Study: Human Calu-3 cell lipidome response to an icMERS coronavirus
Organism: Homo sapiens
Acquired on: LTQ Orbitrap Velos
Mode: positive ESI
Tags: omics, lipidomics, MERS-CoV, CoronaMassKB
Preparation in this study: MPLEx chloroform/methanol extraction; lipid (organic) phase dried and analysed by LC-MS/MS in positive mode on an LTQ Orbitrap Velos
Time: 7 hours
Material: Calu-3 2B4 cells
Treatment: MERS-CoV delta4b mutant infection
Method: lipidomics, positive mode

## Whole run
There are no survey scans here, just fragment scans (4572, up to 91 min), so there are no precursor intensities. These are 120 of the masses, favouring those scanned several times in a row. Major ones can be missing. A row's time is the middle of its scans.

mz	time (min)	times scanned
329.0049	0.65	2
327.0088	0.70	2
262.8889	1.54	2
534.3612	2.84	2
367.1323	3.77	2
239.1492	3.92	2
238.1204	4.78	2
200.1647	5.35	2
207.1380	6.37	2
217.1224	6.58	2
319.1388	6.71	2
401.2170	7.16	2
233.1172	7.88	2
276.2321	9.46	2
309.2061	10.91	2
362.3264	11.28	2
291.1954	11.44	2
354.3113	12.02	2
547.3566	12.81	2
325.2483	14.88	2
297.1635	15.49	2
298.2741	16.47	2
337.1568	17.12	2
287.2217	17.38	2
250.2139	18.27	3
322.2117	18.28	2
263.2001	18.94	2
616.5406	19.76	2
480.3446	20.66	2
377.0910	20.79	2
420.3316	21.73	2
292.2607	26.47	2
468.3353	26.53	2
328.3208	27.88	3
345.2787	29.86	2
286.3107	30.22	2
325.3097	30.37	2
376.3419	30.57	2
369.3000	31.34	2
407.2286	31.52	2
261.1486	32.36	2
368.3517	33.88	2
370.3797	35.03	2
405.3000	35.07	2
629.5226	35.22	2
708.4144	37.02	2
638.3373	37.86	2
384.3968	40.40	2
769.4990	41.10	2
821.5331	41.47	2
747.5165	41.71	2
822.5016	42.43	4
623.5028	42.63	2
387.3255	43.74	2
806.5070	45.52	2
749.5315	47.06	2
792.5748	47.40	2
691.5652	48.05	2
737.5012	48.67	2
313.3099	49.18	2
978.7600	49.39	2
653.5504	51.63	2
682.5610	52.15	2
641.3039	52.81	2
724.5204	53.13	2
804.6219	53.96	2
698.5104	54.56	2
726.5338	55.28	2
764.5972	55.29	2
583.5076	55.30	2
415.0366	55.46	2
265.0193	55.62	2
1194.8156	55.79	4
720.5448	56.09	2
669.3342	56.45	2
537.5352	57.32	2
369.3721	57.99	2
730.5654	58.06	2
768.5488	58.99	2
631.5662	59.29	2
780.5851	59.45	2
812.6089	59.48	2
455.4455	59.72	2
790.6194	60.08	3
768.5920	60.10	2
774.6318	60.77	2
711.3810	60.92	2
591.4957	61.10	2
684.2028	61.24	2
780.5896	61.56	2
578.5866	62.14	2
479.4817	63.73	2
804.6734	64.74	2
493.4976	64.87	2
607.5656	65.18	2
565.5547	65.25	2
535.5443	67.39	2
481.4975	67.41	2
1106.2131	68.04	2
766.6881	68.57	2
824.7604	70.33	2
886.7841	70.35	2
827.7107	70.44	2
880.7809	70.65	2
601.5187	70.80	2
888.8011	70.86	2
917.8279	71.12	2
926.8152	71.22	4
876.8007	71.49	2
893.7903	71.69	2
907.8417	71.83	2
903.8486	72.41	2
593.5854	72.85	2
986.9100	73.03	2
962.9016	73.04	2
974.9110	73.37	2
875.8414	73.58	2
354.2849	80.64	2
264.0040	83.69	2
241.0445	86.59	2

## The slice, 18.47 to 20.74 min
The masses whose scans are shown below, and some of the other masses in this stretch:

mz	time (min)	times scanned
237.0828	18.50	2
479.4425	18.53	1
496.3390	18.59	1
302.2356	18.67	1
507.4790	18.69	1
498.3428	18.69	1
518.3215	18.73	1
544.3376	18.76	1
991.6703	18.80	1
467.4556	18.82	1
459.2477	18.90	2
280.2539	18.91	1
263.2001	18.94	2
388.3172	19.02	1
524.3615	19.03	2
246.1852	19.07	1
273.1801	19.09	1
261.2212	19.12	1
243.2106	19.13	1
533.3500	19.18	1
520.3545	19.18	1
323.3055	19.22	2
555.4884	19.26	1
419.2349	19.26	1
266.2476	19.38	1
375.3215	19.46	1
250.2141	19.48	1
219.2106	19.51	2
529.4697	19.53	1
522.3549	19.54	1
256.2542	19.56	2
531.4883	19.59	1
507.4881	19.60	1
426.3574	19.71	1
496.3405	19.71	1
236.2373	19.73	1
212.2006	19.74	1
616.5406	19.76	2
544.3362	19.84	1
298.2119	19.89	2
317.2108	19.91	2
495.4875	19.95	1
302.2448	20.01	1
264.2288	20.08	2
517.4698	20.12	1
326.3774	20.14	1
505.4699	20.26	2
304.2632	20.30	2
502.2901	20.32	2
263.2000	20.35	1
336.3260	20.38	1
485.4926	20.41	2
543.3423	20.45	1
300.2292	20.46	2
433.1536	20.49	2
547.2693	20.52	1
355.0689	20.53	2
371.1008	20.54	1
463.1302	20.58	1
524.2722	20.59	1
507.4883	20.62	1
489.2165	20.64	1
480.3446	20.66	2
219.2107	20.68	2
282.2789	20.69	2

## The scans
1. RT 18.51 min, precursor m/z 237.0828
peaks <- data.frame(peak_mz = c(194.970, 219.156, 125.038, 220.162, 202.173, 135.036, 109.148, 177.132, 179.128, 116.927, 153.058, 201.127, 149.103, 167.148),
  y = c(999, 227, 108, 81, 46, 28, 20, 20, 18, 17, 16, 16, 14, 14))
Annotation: Likely inorganic or metal-containing ion. A better scan would help confirm this. Confidence 0.91.

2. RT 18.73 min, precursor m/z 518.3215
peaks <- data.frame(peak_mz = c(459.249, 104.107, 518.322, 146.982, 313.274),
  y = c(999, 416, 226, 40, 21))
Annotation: Probably LPC 16:0, C24H50NO7P, as [M+Na]+. Confidence 0.73.
Fragment ions: 104.107 C5H14NO+ | 459.249 C21H41NaO7P+ (loss of C3H9N) | 518.322 precursor

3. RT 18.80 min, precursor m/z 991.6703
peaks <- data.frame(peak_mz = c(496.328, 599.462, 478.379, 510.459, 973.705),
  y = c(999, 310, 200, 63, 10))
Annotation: Appears at about the same time as scan 2, and the two masses fit one molecule, C24H50NO7P, as [M+Na]+ there and [2M+H]+ here. The ion is then C48H101N2O14P2+.

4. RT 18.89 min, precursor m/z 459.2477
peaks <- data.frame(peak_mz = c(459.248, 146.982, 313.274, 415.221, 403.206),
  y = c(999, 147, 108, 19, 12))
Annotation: Tentatively C=COP(=O)(O)OCC(O)COC(=O)CCCCCCCCCCCCCCC or a related isomer (C21H41O7P, [M+Na]+). Confidence 0.51. Likely class: Glycerophospholipids.
Fragment ions: 146.982 C2H5NaO4P+ | 313.274 C19H37O3+ | 415.221 C19H37NaO6P+ (loss of C2H4O) | 459.248 precursor
Chance of each structure for C21H41O7P [M+Na]+: C=COP(=O)(O)OCC(O)COC(=O)CCCCCCCCCCCCCCC, p=0.25 | CCCCCCCCCCCCCCCC(=O)OCC(O)COP1(=O)OCCO1 (in silico), p=0.10 | none of these, p=0.65

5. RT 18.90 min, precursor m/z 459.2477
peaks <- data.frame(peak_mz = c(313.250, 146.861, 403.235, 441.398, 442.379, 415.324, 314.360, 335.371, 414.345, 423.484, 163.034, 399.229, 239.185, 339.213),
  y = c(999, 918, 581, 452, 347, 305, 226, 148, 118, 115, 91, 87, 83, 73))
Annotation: Tentative composition C21H41NaO7P+. A better scan would help confirm this.

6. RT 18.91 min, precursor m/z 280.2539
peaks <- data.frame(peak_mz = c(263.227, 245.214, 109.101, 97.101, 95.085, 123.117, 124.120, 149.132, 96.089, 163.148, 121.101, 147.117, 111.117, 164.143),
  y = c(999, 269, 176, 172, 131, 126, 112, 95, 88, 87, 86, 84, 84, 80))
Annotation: Precursor loses NH3 to 263.227. Formula: undetermined. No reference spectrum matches.

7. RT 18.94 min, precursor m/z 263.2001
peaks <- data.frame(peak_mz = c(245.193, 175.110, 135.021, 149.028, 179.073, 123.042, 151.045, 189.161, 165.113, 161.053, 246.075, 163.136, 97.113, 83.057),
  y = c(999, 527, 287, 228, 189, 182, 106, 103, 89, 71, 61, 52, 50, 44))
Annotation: Ion formula C17H27O2+; adduct and structure open. A better scan would help confirm this.

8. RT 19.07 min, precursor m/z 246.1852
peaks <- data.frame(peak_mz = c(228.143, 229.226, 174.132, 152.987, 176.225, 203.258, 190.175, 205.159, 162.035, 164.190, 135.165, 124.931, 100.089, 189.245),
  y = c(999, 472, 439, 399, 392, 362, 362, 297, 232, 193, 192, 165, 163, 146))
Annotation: Tentative composition C16H24NO+. Much of the strong signal is not assigned to this ion.

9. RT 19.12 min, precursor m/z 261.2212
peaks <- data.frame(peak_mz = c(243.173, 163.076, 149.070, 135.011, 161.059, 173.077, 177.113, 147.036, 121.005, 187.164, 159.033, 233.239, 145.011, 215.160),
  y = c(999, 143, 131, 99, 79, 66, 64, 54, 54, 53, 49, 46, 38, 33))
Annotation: Tentative composition C18H29O+. A better scan would help confirm this. Much of the strong signal is not assigned to this ion.

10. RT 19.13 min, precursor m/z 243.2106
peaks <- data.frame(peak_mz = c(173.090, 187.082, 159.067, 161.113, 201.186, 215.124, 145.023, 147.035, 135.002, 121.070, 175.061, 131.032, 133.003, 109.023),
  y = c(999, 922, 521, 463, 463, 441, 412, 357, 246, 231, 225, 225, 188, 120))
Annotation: Ion formula C18H27+; adduct and structure open. A better scan would help confirm this. Much of the strong signal is not assigned to this ion.

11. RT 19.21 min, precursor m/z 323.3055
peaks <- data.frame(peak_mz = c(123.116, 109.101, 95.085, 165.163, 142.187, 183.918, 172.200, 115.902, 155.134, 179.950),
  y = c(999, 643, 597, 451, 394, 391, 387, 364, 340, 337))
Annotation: Ion formula C20H39N2O+; adduct and structure open.

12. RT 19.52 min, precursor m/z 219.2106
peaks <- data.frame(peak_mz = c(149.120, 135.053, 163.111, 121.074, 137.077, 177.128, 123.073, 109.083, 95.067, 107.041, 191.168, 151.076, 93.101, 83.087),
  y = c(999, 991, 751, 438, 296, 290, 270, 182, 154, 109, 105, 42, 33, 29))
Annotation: Ion formula C16H27+; adduct and structure open. A better scan would help confirm this. Much of the strong signal is not assigned to this ion.

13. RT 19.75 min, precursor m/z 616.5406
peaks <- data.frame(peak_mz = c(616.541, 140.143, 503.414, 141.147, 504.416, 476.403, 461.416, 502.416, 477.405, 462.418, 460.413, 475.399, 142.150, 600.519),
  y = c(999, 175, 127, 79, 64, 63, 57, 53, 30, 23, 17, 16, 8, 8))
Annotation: Likely inorganic or metal-containing ion. A better scan would help confirm this. Confidence 0.78.

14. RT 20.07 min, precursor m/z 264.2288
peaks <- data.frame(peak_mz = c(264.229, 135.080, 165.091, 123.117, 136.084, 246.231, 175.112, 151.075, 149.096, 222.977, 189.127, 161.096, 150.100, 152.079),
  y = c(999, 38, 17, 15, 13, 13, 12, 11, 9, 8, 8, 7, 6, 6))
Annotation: Tentative composition C15H31NNaO+. This ion alone may not settle the call.

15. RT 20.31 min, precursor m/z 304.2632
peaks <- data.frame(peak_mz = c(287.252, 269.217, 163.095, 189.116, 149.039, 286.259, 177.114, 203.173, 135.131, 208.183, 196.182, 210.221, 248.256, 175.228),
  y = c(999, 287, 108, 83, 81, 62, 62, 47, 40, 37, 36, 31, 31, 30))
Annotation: Tentative composition C20H34NO+. Much of the strong signal is not assigned to this ion.

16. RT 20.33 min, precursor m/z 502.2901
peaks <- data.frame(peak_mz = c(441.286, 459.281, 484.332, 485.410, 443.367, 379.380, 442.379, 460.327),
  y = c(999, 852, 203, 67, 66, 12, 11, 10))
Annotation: Ion formula C23H46NNaO7P+; adduct and structure open. A better scan would help confirm this.

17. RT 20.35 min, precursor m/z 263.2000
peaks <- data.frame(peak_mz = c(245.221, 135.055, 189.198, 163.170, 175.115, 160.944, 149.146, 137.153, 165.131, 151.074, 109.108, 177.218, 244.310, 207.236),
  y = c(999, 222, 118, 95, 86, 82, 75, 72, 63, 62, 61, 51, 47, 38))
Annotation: Ion formula C17H27O2+; adduct and structure open. A better scan would help confirm this. Much of the strong signal is not assigned to this ion.

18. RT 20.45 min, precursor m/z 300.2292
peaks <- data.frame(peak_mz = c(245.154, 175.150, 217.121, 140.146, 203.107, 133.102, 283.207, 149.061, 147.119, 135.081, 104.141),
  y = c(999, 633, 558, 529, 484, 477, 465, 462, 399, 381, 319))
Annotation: Ion formula C18H31NNaO+; adduct and structure open. This ion alone may not settle the call. Much of the strong signal is not assigned to this ion.

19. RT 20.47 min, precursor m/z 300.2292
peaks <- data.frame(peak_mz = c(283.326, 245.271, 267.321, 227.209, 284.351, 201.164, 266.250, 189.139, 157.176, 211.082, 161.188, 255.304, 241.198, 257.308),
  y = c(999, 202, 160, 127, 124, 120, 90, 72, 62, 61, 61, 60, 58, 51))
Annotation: Ion formula C18H31NNaO+; adduct and structure open. This ion alone may not settle the call. Much of the strong signal is not assigned to this ion.

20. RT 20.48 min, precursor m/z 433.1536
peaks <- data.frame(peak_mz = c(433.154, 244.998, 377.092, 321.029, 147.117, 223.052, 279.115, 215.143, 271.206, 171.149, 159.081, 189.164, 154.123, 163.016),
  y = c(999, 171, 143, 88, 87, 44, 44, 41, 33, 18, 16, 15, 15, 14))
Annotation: Precursor loses C4H8 to 377.092. Low-mass fragments fit 171.149 C9H19N2O+, 154.123 C9H16NO+, 147.117 C11H15+. Tentative formulas, best first: C24H27NaO4P+ 0.14. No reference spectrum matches.

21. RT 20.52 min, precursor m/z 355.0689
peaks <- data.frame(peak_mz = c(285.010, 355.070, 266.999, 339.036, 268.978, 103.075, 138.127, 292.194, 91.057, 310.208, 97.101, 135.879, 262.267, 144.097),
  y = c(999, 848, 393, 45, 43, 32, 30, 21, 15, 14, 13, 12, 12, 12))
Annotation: Likely siloxane background ion. Confidence 0.95.

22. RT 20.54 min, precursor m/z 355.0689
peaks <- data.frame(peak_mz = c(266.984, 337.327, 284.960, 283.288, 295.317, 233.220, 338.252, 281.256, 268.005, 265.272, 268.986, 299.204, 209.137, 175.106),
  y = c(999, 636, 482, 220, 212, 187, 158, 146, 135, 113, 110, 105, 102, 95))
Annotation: Likely siloxane background ion. A better scan would help confirm this. Confidence 0.93.

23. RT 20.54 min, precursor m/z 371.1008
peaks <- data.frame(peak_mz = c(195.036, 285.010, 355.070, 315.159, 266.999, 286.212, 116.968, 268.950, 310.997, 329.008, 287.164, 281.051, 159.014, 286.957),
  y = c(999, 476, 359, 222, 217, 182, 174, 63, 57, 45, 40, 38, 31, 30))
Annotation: Likely siloxane background ion. Confidence 0.95.

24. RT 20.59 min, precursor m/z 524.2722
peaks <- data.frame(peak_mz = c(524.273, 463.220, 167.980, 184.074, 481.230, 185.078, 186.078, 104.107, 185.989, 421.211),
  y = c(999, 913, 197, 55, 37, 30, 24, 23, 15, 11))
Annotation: Tentative formulas, best first: C27H39N3NaO6+ 0.10. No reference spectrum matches.

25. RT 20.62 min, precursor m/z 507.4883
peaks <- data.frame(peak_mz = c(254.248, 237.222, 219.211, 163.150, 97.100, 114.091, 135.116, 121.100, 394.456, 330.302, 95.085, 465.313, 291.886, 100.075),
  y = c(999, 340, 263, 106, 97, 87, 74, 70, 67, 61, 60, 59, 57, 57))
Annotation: Ion formula C32H63N2O2+; adduct and structure open. A better scan would help confirm this. Confidence 0.94.
Fragment ions: 95.085 C7H11+ | 100.075 C5H10NO+ | 114.091 C6H12NO+ | 121.100 C9H13+ | 135.116 C10H15+ | 219.211 C16H27+ | 237.222 C16H29O+ | 254.248 C16H32NO+

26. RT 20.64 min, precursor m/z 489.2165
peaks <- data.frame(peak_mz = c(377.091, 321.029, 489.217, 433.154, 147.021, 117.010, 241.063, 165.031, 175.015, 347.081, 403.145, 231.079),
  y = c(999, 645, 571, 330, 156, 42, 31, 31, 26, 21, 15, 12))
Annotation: Precursor loses C4H8 to 433.154. Tentative formulas, best first: C23H39O7P2+ 0.39; C28H35NaO4P+ 0.10. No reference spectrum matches.

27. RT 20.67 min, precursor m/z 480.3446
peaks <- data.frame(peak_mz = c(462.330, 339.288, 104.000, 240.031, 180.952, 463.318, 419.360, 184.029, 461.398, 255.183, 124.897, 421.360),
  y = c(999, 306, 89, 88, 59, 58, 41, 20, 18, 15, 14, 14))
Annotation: Tentative composition C24H51NO6P+.

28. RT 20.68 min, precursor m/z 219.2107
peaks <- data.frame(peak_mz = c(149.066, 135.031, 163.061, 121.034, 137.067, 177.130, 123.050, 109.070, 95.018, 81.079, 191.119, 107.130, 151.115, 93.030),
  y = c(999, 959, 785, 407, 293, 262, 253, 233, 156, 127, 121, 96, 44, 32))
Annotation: Ion formula C16H27+; adduct and structure open. A better scan would help confirm this. Much of the strong signal is not assigned to this ion.

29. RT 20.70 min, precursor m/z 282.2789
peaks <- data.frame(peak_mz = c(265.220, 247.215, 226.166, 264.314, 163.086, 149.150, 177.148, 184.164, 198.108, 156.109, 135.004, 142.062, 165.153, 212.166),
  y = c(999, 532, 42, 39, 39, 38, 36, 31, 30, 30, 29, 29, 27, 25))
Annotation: Tentative composition C18H36NO+. Much of the strong signal is not assigned to this ion.

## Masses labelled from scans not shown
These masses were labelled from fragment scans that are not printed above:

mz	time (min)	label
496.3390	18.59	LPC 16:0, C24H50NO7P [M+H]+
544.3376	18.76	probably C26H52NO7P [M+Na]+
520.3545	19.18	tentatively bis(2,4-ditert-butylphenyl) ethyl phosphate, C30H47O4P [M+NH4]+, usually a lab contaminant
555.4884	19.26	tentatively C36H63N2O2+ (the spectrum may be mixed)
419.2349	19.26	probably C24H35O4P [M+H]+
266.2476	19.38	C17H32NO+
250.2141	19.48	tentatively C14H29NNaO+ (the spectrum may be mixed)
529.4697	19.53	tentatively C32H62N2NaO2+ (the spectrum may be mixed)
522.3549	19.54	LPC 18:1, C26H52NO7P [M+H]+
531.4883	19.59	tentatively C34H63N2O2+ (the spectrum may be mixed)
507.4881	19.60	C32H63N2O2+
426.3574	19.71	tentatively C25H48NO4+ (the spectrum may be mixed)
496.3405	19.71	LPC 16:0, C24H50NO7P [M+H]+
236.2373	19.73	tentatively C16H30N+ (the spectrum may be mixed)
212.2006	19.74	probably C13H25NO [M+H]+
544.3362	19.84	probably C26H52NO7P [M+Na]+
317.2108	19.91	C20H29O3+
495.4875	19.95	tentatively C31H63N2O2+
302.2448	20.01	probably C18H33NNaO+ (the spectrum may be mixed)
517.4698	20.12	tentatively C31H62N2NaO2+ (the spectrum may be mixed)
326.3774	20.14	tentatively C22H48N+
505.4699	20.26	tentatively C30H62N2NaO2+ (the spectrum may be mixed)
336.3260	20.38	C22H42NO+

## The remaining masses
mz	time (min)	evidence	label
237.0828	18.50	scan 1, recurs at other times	probably an inorganic or metal-containing ion (perhaps background, or a peak's tail)
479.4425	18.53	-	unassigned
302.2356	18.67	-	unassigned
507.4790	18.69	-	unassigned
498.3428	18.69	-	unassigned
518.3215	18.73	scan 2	likely LPC 16:0, C24H50NO7P [M+Na]+
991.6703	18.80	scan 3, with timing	probably [2M+H]+ of the molecule that gives 518.3215 (likely LPC 16:0)
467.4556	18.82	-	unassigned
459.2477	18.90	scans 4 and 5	tentatively C=COP(=O)(O)OCC(O)COC(=O)CCCCCCCCCCCCCCC or an isomer, C21H41O7P [M+Na]+
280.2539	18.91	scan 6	unassigned
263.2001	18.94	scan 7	probably C17H27O2+
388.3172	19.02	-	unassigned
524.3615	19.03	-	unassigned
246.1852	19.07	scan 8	tentatively C16H24NO+ (the spectrum may be mixed)
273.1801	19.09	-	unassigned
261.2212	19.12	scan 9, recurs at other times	tentatively C18H29O+ (the spectrum may be mixed) (perhaps background, or a peak's tail)
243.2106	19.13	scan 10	probably C18H27+ (the spectrum may be mixed)
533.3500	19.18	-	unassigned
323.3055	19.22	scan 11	probably C20H39N2O+
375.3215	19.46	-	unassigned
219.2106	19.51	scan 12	probably C16H27+ (the spectrum may be mixed)
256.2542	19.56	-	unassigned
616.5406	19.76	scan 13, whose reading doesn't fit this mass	unassigned
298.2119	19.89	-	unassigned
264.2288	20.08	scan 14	tentatively C15H31NNaO+
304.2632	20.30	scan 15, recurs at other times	tentatively C20H34NO+ (the spectrum may be mixed) (perhaps background, or a peak's tail)
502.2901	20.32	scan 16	probably C23H46NNaO7P+
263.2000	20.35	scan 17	probably C17H27O2+ (the spectrum may be mixed)
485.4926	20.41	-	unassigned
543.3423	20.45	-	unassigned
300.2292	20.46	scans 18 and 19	probably C18H31NNaO+ (the spectrum may be mixed)
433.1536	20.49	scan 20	unassigned
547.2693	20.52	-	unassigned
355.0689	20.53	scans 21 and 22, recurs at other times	probably a siloxane background ion (perhaps background, or a peak's tail)
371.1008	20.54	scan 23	probably a siloxane background ion
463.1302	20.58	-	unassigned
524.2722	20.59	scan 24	unassigned
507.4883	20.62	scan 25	probably C32H63N2O2+
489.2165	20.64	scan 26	unassigned
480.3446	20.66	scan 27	tentatively C24H51NO6P+
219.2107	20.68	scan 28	probably C16H27+ (the spectrum may be mixed)
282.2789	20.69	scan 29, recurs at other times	tentatively C18H36NO+ (the spectrum may be mixed) (perhaps background, or a peak's tail)

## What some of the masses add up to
- At 18.73 min, 2 masses probably come from one molecule, likely LPC 16:0 (C24H50NO7P): 518.3215 [M+Na]+ and 991.6703 [2M+H]+.